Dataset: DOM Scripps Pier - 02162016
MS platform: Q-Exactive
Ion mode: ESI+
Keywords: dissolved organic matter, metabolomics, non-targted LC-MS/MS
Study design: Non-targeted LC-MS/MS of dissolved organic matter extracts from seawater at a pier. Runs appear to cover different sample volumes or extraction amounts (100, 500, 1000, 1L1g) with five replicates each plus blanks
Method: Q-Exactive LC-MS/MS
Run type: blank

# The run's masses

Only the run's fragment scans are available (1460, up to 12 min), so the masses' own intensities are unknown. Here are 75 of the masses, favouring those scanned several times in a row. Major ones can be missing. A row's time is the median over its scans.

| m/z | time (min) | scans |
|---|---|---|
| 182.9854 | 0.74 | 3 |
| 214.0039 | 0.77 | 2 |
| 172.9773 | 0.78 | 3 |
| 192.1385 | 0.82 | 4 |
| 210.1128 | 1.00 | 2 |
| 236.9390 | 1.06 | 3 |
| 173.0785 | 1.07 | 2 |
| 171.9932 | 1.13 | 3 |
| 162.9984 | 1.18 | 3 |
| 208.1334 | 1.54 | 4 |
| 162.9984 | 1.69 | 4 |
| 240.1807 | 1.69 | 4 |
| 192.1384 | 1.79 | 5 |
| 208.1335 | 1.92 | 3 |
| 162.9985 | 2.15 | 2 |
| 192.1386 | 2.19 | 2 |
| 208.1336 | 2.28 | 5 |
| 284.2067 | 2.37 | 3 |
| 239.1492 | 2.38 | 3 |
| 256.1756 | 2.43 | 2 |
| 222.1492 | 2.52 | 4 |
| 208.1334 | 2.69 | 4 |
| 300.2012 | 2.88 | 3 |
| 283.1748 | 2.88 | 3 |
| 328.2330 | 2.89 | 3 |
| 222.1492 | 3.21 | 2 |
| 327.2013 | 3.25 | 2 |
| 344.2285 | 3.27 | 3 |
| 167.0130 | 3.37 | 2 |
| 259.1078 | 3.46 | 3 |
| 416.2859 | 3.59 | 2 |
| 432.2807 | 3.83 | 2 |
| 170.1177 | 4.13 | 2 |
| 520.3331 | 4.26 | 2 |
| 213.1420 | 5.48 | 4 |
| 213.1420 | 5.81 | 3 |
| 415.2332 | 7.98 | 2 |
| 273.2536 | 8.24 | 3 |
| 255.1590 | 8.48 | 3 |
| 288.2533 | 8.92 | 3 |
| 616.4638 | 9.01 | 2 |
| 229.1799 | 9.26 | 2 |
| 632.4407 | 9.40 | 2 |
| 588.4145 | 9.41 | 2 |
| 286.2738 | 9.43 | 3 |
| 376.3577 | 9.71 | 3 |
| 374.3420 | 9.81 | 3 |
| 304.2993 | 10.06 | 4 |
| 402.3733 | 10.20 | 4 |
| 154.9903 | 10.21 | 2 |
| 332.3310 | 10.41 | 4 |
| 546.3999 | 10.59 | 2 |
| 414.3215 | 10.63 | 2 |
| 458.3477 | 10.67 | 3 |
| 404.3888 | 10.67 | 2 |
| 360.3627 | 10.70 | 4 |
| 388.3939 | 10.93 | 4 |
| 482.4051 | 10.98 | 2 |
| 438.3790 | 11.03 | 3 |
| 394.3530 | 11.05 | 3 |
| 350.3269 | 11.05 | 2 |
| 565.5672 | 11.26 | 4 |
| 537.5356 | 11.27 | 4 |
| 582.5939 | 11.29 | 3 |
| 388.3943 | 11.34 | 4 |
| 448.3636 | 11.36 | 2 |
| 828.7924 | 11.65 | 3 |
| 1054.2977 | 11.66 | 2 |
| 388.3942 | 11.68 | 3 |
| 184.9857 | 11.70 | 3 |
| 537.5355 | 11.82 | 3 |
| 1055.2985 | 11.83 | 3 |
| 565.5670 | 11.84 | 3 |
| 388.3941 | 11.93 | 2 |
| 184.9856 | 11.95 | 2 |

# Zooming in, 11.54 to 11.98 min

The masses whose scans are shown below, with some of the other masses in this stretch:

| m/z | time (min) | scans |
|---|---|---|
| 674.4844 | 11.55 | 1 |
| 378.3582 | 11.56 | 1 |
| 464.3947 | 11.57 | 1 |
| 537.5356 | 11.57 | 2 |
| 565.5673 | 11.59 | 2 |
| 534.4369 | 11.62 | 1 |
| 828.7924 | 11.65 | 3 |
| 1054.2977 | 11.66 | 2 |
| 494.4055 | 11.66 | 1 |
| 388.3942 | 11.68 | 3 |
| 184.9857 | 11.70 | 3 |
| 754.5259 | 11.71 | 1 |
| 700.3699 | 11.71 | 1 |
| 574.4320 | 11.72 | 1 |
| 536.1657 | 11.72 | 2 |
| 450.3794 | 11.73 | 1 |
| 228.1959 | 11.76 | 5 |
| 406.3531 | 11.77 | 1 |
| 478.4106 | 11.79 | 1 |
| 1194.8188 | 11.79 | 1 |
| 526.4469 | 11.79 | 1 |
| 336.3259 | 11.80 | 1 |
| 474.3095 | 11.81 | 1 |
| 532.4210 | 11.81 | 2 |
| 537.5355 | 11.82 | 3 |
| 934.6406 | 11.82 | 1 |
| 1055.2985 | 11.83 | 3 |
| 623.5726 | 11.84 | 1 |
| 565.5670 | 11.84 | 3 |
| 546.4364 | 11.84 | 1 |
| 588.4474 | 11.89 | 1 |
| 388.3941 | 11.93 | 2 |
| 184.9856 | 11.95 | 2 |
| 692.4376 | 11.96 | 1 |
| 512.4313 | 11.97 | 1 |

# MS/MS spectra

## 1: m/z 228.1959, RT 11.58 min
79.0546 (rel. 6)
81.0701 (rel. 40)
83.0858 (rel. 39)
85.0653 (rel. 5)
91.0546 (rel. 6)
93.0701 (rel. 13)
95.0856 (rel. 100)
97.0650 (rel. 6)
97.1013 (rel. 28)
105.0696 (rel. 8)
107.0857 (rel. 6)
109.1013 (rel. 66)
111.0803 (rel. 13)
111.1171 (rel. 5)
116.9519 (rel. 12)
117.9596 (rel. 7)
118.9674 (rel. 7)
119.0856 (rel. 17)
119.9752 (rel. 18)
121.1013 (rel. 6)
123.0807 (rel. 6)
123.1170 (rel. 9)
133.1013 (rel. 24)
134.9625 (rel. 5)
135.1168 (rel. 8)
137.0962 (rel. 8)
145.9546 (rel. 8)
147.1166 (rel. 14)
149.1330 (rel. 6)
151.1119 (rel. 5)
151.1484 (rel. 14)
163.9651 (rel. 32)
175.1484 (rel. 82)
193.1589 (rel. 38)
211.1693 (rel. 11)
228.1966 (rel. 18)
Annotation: Composition C13H26NO2+; not identified further. Confidence 1.00.
Annotated peaks: 79.0546 = C6H7+; 81.0701 = C6H9+; 83.0858 = C6H11+; 85.0653 = C5H9O+; 91.0546 = C7H7+; 93.0701 = C7H9+; 95.0856 = C7H11+; 97.0650 = C6H9O+; 97.1013 = C7H13+; 105.0696 = C8H9+; 107.0857 = C8H11+; 109.1013 = C8H13+; 111.0803 = C7H11O+; 111.1171 = C8H15+; 119.0856 = C9H11+; 121.1013 = C9H13+; 123.0807 = C8H11O+; 123.1170 = C9H15+; 133.1013 = C10H13+; 135.1168 = C10H15+; 147.1166 = C11H15+; 149.1330 = C11H17+; 151.1119 = C10H15O+; 151.1484 = C11H19+ (loss of C2H7NO2); 175.1484 = C13H19+ (loss of 2 H2O + NH3); 193.1589 = C13H21O+ (loss of H2O + NH3); 211.1693 = C13H23O2+ (loss of NH3); 228.1966 = C13H26NO2+ (precursor)

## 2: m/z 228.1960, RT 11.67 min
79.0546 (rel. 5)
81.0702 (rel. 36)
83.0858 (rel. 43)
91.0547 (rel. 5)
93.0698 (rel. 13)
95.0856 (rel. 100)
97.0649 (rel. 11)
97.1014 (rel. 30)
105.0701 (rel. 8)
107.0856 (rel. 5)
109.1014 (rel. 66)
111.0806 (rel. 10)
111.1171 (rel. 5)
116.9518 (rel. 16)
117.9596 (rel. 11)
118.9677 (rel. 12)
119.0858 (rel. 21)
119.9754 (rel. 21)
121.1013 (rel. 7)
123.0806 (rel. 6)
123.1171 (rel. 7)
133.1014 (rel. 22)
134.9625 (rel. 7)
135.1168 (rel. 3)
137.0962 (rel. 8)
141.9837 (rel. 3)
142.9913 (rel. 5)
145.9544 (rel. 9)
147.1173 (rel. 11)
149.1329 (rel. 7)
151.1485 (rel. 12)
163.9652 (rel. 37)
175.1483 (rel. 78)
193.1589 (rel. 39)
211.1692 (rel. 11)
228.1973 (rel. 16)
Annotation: Composition C13H26NO2+; not identified further. Confidence 1.00. Class: Fatty Acyls.
Annotated peaks: 79.0546 = C6H7+; 81.0702 = C6H9+; 83.0858 = C6H11+; 91.0547 = C7H7+; 93.0698 = C7H9+; 95.0856 = C7H11+; 97.0649 = C6H9O+; 97.1014 = C7H13+; 105.0701 = C8H9+; 107.0856 = C8H11+; 109.1014 = C8H13+; 111.0806 = C7H11O+; 111.1171 = C8H15+; 119.0858 = C9H11+; 121.1013 = C9H13+; 123.0806 = C8H11O+; 123.1171 = C9H15+; 133.1014 = C10H13+; 147.1173 = C11H15+; 149.1329 = C11H17+; 151.1485 = C11H19+ (loss of C2H7NO2); 175.1483 = C13H19+ (loss of 2 H2O + NH3); 193.1589 = C13H21O+ (loss of H2O + NH3); 211.1692 = C13H23O2+ (loss of NH3); 228.1973 = C13H26NO2+ (precursor)

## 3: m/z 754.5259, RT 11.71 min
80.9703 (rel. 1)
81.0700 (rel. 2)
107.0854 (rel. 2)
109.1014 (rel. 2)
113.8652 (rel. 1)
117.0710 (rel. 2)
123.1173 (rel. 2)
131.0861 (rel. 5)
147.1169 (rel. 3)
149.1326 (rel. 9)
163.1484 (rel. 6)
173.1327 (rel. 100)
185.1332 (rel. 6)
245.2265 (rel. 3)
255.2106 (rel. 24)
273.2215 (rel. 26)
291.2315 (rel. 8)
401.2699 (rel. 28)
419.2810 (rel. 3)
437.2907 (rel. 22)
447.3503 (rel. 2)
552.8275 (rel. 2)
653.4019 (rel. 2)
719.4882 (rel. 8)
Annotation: Formula candidates: C45H72NO8+, score 0.61. Assuming C45H72NO8+: assigned ions: 719.4882 C45H67O7+, 437.2907 C25H41O6+, 401.2699 C25H37O4+, 291.2315 C19H31O2+, 273.2215 C19H29O+, 255.2106 C19H27+, 185.1332 C14H17+, 173.1327 C13H17+, 163.1484 C12H19+, 149.1326 C11H17+, 131.0861 C10H11+. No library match.

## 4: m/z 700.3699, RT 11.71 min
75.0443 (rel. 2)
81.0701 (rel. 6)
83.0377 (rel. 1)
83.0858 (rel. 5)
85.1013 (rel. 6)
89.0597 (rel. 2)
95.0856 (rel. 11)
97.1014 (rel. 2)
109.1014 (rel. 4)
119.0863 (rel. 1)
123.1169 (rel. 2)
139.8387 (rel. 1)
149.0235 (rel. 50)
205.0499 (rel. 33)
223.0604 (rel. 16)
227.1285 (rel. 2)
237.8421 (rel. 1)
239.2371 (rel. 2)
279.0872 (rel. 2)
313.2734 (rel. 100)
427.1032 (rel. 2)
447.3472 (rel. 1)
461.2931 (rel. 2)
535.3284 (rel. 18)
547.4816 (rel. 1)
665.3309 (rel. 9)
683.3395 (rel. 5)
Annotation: Formula candidates: C38H54NO11+, score 0.62. Assuming C38H54NO11+: fragments: 665.3309 C38H49O10+, 535.3284 C30H47O8+, 313.2734 C19H37O3+, 223.0604 C11H11O5+, 205.0499 C11H9O4+, 149.0235 C8H5O3+, 109.1014 C8H13+, 95.0856 C7H11+, 85.1013 C6H13+, 83.0858 C6H11+, 81.0701 C6H9+. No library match.

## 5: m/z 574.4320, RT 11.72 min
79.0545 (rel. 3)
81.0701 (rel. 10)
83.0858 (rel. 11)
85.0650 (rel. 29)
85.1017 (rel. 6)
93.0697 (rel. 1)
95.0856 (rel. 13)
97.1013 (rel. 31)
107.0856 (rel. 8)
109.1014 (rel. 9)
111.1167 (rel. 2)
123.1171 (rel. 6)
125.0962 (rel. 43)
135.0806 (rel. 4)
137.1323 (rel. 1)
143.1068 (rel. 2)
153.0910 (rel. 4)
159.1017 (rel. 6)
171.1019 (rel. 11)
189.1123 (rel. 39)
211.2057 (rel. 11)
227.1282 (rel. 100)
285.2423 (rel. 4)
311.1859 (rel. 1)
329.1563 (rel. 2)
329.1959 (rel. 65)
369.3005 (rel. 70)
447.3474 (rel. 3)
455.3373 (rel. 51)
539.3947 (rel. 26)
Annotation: Best ion formula, uncertain: C31H60NO8+.
Annotated peaks: 81.0701 = C6H9+; 83.0858 = C6H11+; 85.0650 = C5H9O+; 85.1017 = C6H13+; 95.0856 = C7H11+; 97.1013 = C7H13+; 107.0856 = C8H11+; 109.1014 = C8H13+; 123.1171 = C9H15+; 125.0962 = C8H13O+; 159.1017 = C8H15O3+; 171.1019 = C9H15O3+; 189.1123 = C9H17O4+; 211.2057 = C14H27O+; 227.1282 = C12H19O4+; 329.1959 = C17H29O6+; 369.3005 = C22H41O4+; 455.3373 = C26H47O6+; 539.3947 = C31H55O7+ (loss of H2O + NH3)

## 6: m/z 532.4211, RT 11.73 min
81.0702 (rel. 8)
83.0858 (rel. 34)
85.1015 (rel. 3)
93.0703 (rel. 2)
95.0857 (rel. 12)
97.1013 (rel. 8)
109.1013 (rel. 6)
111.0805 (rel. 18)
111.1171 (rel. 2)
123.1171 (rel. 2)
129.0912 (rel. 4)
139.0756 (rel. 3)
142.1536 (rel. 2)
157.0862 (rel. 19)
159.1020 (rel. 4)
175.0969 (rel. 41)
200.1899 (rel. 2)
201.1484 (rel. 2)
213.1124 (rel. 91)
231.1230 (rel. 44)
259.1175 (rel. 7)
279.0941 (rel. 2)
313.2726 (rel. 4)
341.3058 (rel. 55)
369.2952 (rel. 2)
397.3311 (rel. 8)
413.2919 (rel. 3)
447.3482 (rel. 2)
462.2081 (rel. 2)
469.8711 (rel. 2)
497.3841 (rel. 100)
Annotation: Ion C29H58NO7+, likely [M+NH4]+ of C29H54O7; structure open. Confidence 0.97. Class: Glycerolipids.
Annotated peaks: 81.0702 = C6H9+; 83.0858 = C6H11+; 95.0857 = C7H11+; 97.1013 = C7H13+; 109.1013 = C8H13+; 111.0805 = C7H11O+; 157.0862 = C8H13O3+; 175.0969 = C8H15O4+; 213.1124 = C11H17O4+; 231.1230 = C11H19O5+; 259.1175 = C12H19O6+; 341.3058 = C21H41O3+; 397.3311 = C24H45O4+; 497.3841 = C29H53O6+ (loss of H2O + NH3)

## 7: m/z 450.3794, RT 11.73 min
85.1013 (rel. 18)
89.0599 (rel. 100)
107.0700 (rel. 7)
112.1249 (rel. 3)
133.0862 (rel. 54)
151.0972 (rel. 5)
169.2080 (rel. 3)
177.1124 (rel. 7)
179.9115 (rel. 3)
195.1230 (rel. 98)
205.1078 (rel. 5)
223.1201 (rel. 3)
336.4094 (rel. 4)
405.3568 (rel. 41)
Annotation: Ion C24H52NO6+, likely [M+NH4]+ of C24H48O6; structure open. Confidence 0.94.
Annotated peaks: 85.1013 = C6H13+; 107.0700 = C4H11O3+; 151.0972 = C6H15O4+; 195.1230 = C8H19O5+; 205.1078 = C9H17O5+; 405.3568 = C23H49O5+ (loss of CH3NO)

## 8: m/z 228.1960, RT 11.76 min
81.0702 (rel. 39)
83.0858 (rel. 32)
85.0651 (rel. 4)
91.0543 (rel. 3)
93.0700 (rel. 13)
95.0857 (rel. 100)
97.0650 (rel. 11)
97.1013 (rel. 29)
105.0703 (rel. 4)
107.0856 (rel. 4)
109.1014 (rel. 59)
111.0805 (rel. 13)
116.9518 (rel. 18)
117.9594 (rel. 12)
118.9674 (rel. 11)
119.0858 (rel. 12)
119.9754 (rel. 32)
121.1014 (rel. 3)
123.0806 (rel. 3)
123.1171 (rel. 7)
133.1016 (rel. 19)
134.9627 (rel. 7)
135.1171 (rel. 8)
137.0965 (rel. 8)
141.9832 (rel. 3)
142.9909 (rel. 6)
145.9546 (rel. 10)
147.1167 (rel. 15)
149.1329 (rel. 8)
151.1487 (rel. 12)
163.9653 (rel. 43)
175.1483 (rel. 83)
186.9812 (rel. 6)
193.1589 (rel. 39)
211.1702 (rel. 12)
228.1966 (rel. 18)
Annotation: Composition C13H26NO2+; not identified further. Confidence 0.99.
Annotated peaks: 81.0702 = C6H9+; 83.0858 = C6H11+; 93.0700 = C7H9+; 95.0857 = C7H11+; 97.0650 = C6H9O+; 97.1013 = C7H13+; 109.1014 = C8H13+; 111.0805 = C7H11O+; 119.0858 = C9H11+; 123.1171 = C9H15+; 133.1016 = C10H13+; 135.1171 = C10H15+; 147.1167 = C11H15+; 149.1329 = C11H17+; 151.1487 = C11H19+ (loss of C2H7NO2); 175.1483 = C13H19+ (loss of 2 H2O + NH3); 193.1589 = C13H21O+ (loss of H2O + NH3); 211.1702 = C13H23O2+ (loss of NH3); 228.1966 = C13H26NO2+ (precursor)

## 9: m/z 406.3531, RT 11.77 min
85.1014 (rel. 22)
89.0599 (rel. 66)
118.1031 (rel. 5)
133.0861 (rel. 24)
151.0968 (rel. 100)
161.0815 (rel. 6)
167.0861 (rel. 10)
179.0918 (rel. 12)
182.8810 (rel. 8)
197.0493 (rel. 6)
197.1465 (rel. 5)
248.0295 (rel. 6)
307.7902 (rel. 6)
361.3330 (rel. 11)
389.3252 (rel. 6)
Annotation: Ion C22H48NO5+, likely [M+NH4]+ of C22H44O5; structure open. Confidence 0.76.
Annotated peaks: 85.1014 = C6H13+; 151.0968 = C6H15O4+; 161.0815 = C7H13O4+; 179.0918 = C7H15O5+; 361.3330 = C21H45O4+ (loss of CH3NO); 389.3252 = C22H45O5+ (loss of NH3)
Ranked candidates for C22H44O5 [M+NH4]+: CCCCCCCCCCCCCCCOCCOCCOCCOC=O (in silico), p=0.14; something else, p=0.86

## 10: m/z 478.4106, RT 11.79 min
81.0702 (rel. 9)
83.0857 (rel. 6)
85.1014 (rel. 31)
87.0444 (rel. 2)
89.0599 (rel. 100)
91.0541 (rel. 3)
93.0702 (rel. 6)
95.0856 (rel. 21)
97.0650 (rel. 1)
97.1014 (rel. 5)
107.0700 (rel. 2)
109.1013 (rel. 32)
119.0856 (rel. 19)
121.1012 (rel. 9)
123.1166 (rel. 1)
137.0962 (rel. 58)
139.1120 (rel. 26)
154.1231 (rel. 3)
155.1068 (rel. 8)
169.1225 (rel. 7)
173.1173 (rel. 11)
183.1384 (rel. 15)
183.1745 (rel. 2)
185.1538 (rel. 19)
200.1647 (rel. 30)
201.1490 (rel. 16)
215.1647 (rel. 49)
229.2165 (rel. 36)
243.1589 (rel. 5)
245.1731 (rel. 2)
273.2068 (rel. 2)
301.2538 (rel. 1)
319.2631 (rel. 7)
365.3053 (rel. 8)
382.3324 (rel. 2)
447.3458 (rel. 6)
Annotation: Composition C26H56NO6+; not identified further. Confidence 0.96.
Annotated peaks: 81.0702 = C6H9+; 83.0857 = C6H11+; 85.1014 = C6H13+; 93.0702 = C7H9+; 95.0856 = C7H11+; 97.1014 = C7H13+; 109.1013 = C8H13+; 119.0856 = C9H11+; 121.1012 = C9H13+; 137.0962 = C9H13O+; 139.1120 = C9H15O+; 155.1068 = C9H15O2+; 169.1225 = C10H17O2+; 173.1173 = C9H17O3+; 183.1384 = C11H19O2+; 185.1538 = C11H21O2+; 200.1647 = C11H22NO2+; 201.1490 = C11H21O3+; 215.1647 = C12H23O3+; 229.2165 = C14H29O2+; 243.1589 = C13H23O4+; 365.3053 = C23H41O3+

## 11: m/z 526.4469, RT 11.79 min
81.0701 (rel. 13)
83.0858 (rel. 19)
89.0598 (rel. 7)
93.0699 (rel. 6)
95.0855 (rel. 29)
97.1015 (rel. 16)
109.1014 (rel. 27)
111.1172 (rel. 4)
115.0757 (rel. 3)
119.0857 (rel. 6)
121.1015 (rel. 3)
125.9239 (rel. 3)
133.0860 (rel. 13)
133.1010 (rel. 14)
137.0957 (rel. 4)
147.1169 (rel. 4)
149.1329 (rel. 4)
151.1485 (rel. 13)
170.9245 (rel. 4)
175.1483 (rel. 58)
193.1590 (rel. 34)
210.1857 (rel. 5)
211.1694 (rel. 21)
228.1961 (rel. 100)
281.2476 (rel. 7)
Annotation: Formula only (level 4): ion C31H60NO5+; adduct uncertain.
Annotated peaks: 81.0701 = C6H9+; 83.0858 = C6H11+; 93.0699 = C7H9+; 95.0855 = C7H11+; 97.1015 = C7H13+; 109.1014 = C8H13+; 119.0857 = C9H11+; 133.1010 = C10H13+; 147.1169 = C11H15+; 151.1485 = C11H19+; 175.1483 = C13H19+; 193.1590 = C13H21O+; 210.1857 = C13H24NO+; 211.1694 = C13H23O2+; 228.1961 = C13H26NO2+; 281.2476 = C18H33O2+

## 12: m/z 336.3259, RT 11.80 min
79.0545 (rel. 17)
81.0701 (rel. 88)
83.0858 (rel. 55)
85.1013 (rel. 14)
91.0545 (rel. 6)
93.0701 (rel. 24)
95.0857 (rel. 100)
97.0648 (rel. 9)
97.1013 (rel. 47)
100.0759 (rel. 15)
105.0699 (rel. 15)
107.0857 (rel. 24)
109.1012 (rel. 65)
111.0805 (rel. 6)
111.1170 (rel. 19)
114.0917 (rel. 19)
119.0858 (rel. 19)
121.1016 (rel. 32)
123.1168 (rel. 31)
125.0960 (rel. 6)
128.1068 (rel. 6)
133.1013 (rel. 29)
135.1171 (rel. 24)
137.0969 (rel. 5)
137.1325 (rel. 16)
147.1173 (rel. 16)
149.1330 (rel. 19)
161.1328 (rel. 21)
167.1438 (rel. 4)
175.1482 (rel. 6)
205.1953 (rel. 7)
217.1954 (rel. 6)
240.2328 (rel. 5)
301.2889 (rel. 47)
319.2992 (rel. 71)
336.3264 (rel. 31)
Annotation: Ion C22H42NO+, likely [M+H]+ of C22H41NO; structure open. Confidence 0.95.
Annotated peaks: 79.0545 = C6H7+; 81.0701 = C6H9+; 83.0858 = C6H11+; 85.1013 = C6H13+; 91.0545 = C7H7+; 93.0701 = C7H9+; 95.0857 = C7H11+; 97.0648 = C6H9O+; 97.1013 = C7H13+; 100.0759 = C5H10NO+; 105.0699 = C8H9+; 107.0857 = C8H11+; 109.1012 = C8H13+; 111.0805 = C7H11O+; 111.1170 = C8H15+; 114.0917 = C6H12NO+; 119.0858 = C9H11+; 121.1016 = C9H13+; 123.1168 = C9H15+; 125.0960 = C8H13O+; 128.1068 = C7H14NO+; 133.1013 = C10H13+; 135.1171 = C10H15+; 137.0969 = C9H13O+; 137.1325 = C10H17+; 147.1173 = C11H15+; 149.1330 = C11H17+; 161.1328 = C12H17+; 167.1438 = C11H19O+; 175.1482 = C13H19+; 205.1953 = C15H25+; 240.2328 = C15H30NO+ (loss of C7H12); 301.2889 = C22H37+ (loss of H2O + NH3); 319.2992 = C22H39O+ (loss of NH3); 336.3264 = C22H42NO+ (precursor)

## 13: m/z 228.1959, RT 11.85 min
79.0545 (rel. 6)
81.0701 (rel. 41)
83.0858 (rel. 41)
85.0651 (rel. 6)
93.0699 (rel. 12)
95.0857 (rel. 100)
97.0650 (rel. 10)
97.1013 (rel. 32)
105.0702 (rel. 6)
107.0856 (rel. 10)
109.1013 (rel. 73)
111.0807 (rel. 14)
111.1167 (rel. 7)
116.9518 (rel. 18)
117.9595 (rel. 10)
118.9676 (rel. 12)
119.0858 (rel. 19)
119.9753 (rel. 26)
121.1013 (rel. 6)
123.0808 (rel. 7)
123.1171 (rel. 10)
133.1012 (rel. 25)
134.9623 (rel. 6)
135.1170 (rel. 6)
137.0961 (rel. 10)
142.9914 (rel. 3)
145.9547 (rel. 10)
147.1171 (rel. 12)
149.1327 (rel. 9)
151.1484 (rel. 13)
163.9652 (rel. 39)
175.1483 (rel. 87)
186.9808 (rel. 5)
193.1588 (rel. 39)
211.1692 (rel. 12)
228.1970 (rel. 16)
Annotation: Composition C13H26NO2+; not identified further. Confidence 1.00. Class: Fatty Acyls.
Annotated peaks: 79.0545 = C6H7+; 81.0701 = C6H9+; 83.0858 = C6H11+; 85.0651 = C5H9O+; 93.0699 = C7H9+; 95.0857 = C7H11+; 97.0650 = C6H9O+; 97.1013 = C7H13+; 105.0702 = C8H9+; 107.0856 = C8H11+; 109.1013 = C8H13+; 111.0807 = C7H11O+; 111.1167 = C8H15+; 119.0858 = C9H11+; 121.1013 = C9H13+; 123.0808 = C8H11O+; 123.1171 = C9H15+; 133.1012 = C10H13+; 135.1170 = C10H15+; 147.1171 = C11H15+; 149.1327 = C11H17+; 151.1484 = C11H19+ (loss of C2H7NO2); 175.1483 = C13H19+ (loss of 2 H2O + NH3); 193.1588 = C13H21O+ (loss of H2O + NH3); 211.1692 = C13H23O2+ (loss of NH3); 228.1970 = C13H26NO2+ (precursor)

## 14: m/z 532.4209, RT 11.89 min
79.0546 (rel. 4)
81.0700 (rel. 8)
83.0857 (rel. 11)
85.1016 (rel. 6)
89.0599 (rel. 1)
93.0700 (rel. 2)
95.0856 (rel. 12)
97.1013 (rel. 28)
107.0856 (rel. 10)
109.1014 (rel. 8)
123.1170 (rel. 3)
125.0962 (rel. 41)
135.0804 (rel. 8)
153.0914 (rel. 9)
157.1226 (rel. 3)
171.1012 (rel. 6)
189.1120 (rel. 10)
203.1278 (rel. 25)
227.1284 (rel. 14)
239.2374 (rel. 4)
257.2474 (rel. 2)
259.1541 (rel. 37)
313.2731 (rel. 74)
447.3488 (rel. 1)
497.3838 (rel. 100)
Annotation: Ion C29H58NO7+, likely [M+NH4]+ of C29H54O7; structure open. Confidence 1.00.
Annotated peaks: 81.0700 = C6H9+; 83.0857 = C6H11+; 85.1016 = C6H13+; 95.0856 = C7H11+; 97.1013 = C7H13+; 107.0856 = C8H11+; 109.1014 = C8H13+; 125.0962 = C8H13O+; 135.0804 = C9H11O+; 153.0914 = C9H13O2+; 171.1012 = C9H15O3+; 189.1120 = C9H17O4+; 203.1278 = C10H19O4+; 227.1284 = C12H19O4+; 259.1541 = C13H23O5+; 313.2731 = C19H37O3+; 497.3838 = C29H53O6+ (loss of H2O + NH3)
Ranked candidates for C29H54O7 [M+NH4]+: CCCCCCCCCCCCCCCC(=O)OCC(CO)OC(=O)CCCCCCCC(=O)OC (in silico), p=0.05; CCCCCCCCCCCCCCCC(=O)OC(CO)COC(=O)CCCCCCCC(=O)OC (in silico), p=0.05; something else, p=0.90

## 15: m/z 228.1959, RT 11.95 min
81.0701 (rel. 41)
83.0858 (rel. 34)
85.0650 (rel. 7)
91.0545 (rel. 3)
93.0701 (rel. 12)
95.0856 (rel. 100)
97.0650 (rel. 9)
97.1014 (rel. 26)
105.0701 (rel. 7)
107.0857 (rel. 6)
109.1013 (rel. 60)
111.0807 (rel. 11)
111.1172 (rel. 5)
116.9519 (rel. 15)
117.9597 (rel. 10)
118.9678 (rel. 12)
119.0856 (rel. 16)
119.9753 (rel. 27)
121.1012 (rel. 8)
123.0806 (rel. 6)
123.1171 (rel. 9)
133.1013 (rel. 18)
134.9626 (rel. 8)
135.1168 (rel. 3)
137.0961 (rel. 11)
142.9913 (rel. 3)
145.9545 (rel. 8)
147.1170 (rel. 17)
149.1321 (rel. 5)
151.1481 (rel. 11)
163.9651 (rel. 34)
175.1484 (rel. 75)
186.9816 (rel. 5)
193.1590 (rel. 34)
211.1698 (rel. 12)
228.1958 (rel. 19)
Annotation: Composition C13H26NO2+; not identified further. Confidence 1.00.
Annotated peaks: 81.0701 = C6H9+; 83.0858 = C6H11+; 85.0650 = C5H9O+; 93.0701 = C7H9+; 95.0856 = C7H11+; 97.0650 = C6H9O+; 97.1014 = C7H13+; 105.0701 = C8H9+; 107.0857 = C8H11+; 109.1013 = C8H13+; 111.0807 = C7H11O+; 111.1172 = C8H15+; 119.0856 = C9H11+; 121.1012 = C9H13+; 123.0806 = C8H11O+; 123.1171 = C9H15+; 133.1013 = C10H13+; 147.1170 = C11H15+; 149.1321 = C11H17+; 151.1481 = C11H19+ (loss of C2H7NO2); 175.1484 = C13H19+ (loss of 2 H2O + NH3); 193.1590 = C13H21O+ (loss of H2O + NH3); 211.1698 = C13H23O2+ (loss of NH3); 228.1958 = C13H26NO2+ (precursor)

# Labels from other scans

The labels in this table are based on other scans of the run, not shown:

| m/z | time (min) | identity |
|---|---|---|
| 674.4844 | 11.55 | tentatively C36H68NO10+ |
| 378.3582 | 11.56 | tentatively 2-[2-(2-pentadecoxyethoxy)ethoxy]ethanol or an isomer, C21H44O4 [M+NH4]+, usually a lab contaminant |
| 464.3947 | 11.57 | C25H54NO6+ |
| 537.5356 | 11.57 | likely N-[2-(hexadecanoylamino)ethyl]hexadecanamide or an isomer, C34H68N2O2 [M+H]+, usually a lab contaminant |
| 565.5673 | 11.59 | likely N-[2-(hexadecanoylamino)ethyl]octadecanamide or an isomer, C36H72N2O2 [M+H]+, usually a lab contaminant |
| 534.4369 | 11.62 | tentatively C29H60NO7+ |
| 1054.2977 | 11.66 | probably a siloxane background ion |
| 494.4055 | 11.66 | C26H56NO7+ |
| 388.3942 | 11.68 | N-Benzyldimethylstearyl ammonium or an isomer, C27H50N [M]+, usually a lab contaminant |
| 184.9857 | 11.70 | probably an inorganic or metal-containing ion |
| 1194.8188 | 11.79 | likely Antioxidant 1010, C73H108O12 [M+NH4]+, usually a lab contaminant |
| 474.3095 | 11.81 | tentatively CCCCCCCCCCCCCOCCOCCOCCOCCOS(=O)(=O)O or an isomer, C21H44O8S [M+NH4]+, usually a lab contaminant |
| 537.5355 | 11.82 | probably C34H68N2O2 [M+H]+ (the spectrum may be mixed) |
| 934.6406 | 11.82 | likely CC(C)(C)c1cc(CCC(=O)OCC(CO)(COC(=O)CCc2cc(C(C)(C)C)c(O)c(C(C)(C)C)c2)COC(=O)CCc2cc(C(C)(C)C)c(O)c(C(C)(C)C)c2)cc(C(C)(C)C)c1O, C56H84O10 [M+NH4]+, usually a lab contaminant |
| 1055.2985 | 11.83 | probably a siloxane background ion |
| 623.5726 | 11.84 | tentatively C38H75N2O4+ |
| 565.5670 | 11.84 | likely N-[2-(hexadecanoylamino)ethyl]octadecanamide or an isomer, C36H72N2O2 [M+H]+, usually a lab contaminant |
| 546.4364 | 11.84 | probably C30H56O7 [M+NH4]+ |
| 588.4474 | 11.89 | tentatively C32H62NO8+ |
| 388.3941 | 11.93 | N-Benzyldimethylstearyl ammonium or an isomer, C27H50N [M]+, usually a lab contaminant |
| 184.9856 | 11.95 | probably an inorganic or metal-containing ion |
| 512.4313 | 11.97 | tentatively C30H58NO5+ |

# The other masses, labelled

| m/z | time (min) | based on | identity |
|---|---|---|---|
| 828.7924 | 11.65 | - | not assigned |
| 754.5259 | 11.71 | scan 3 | not assigned |
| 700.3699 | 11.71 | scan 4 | not assigned |
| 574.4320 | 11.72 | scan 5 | tentatively C31H60NO8+ |
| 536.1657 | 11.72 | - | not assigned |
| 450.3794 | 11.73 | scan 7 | probably C24H48O6 [M+NH4]+ |
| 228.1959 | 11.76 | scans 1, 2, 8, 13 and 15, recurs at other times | C13H26NO2+ (perhaps background, or a peak's tail) |
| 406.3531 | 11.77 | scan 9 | probably C22H44O5 [M+NH4]+ |
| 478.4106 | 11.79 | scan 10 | C26H56NO6+ |
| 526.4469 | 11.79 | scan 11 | C31H60NO5+ |
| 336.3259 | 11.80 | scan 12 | probably C22H41NO [M+H]+ |
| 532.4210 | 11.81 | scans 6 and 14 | probably C29H54O7 [M+NH4]+ |
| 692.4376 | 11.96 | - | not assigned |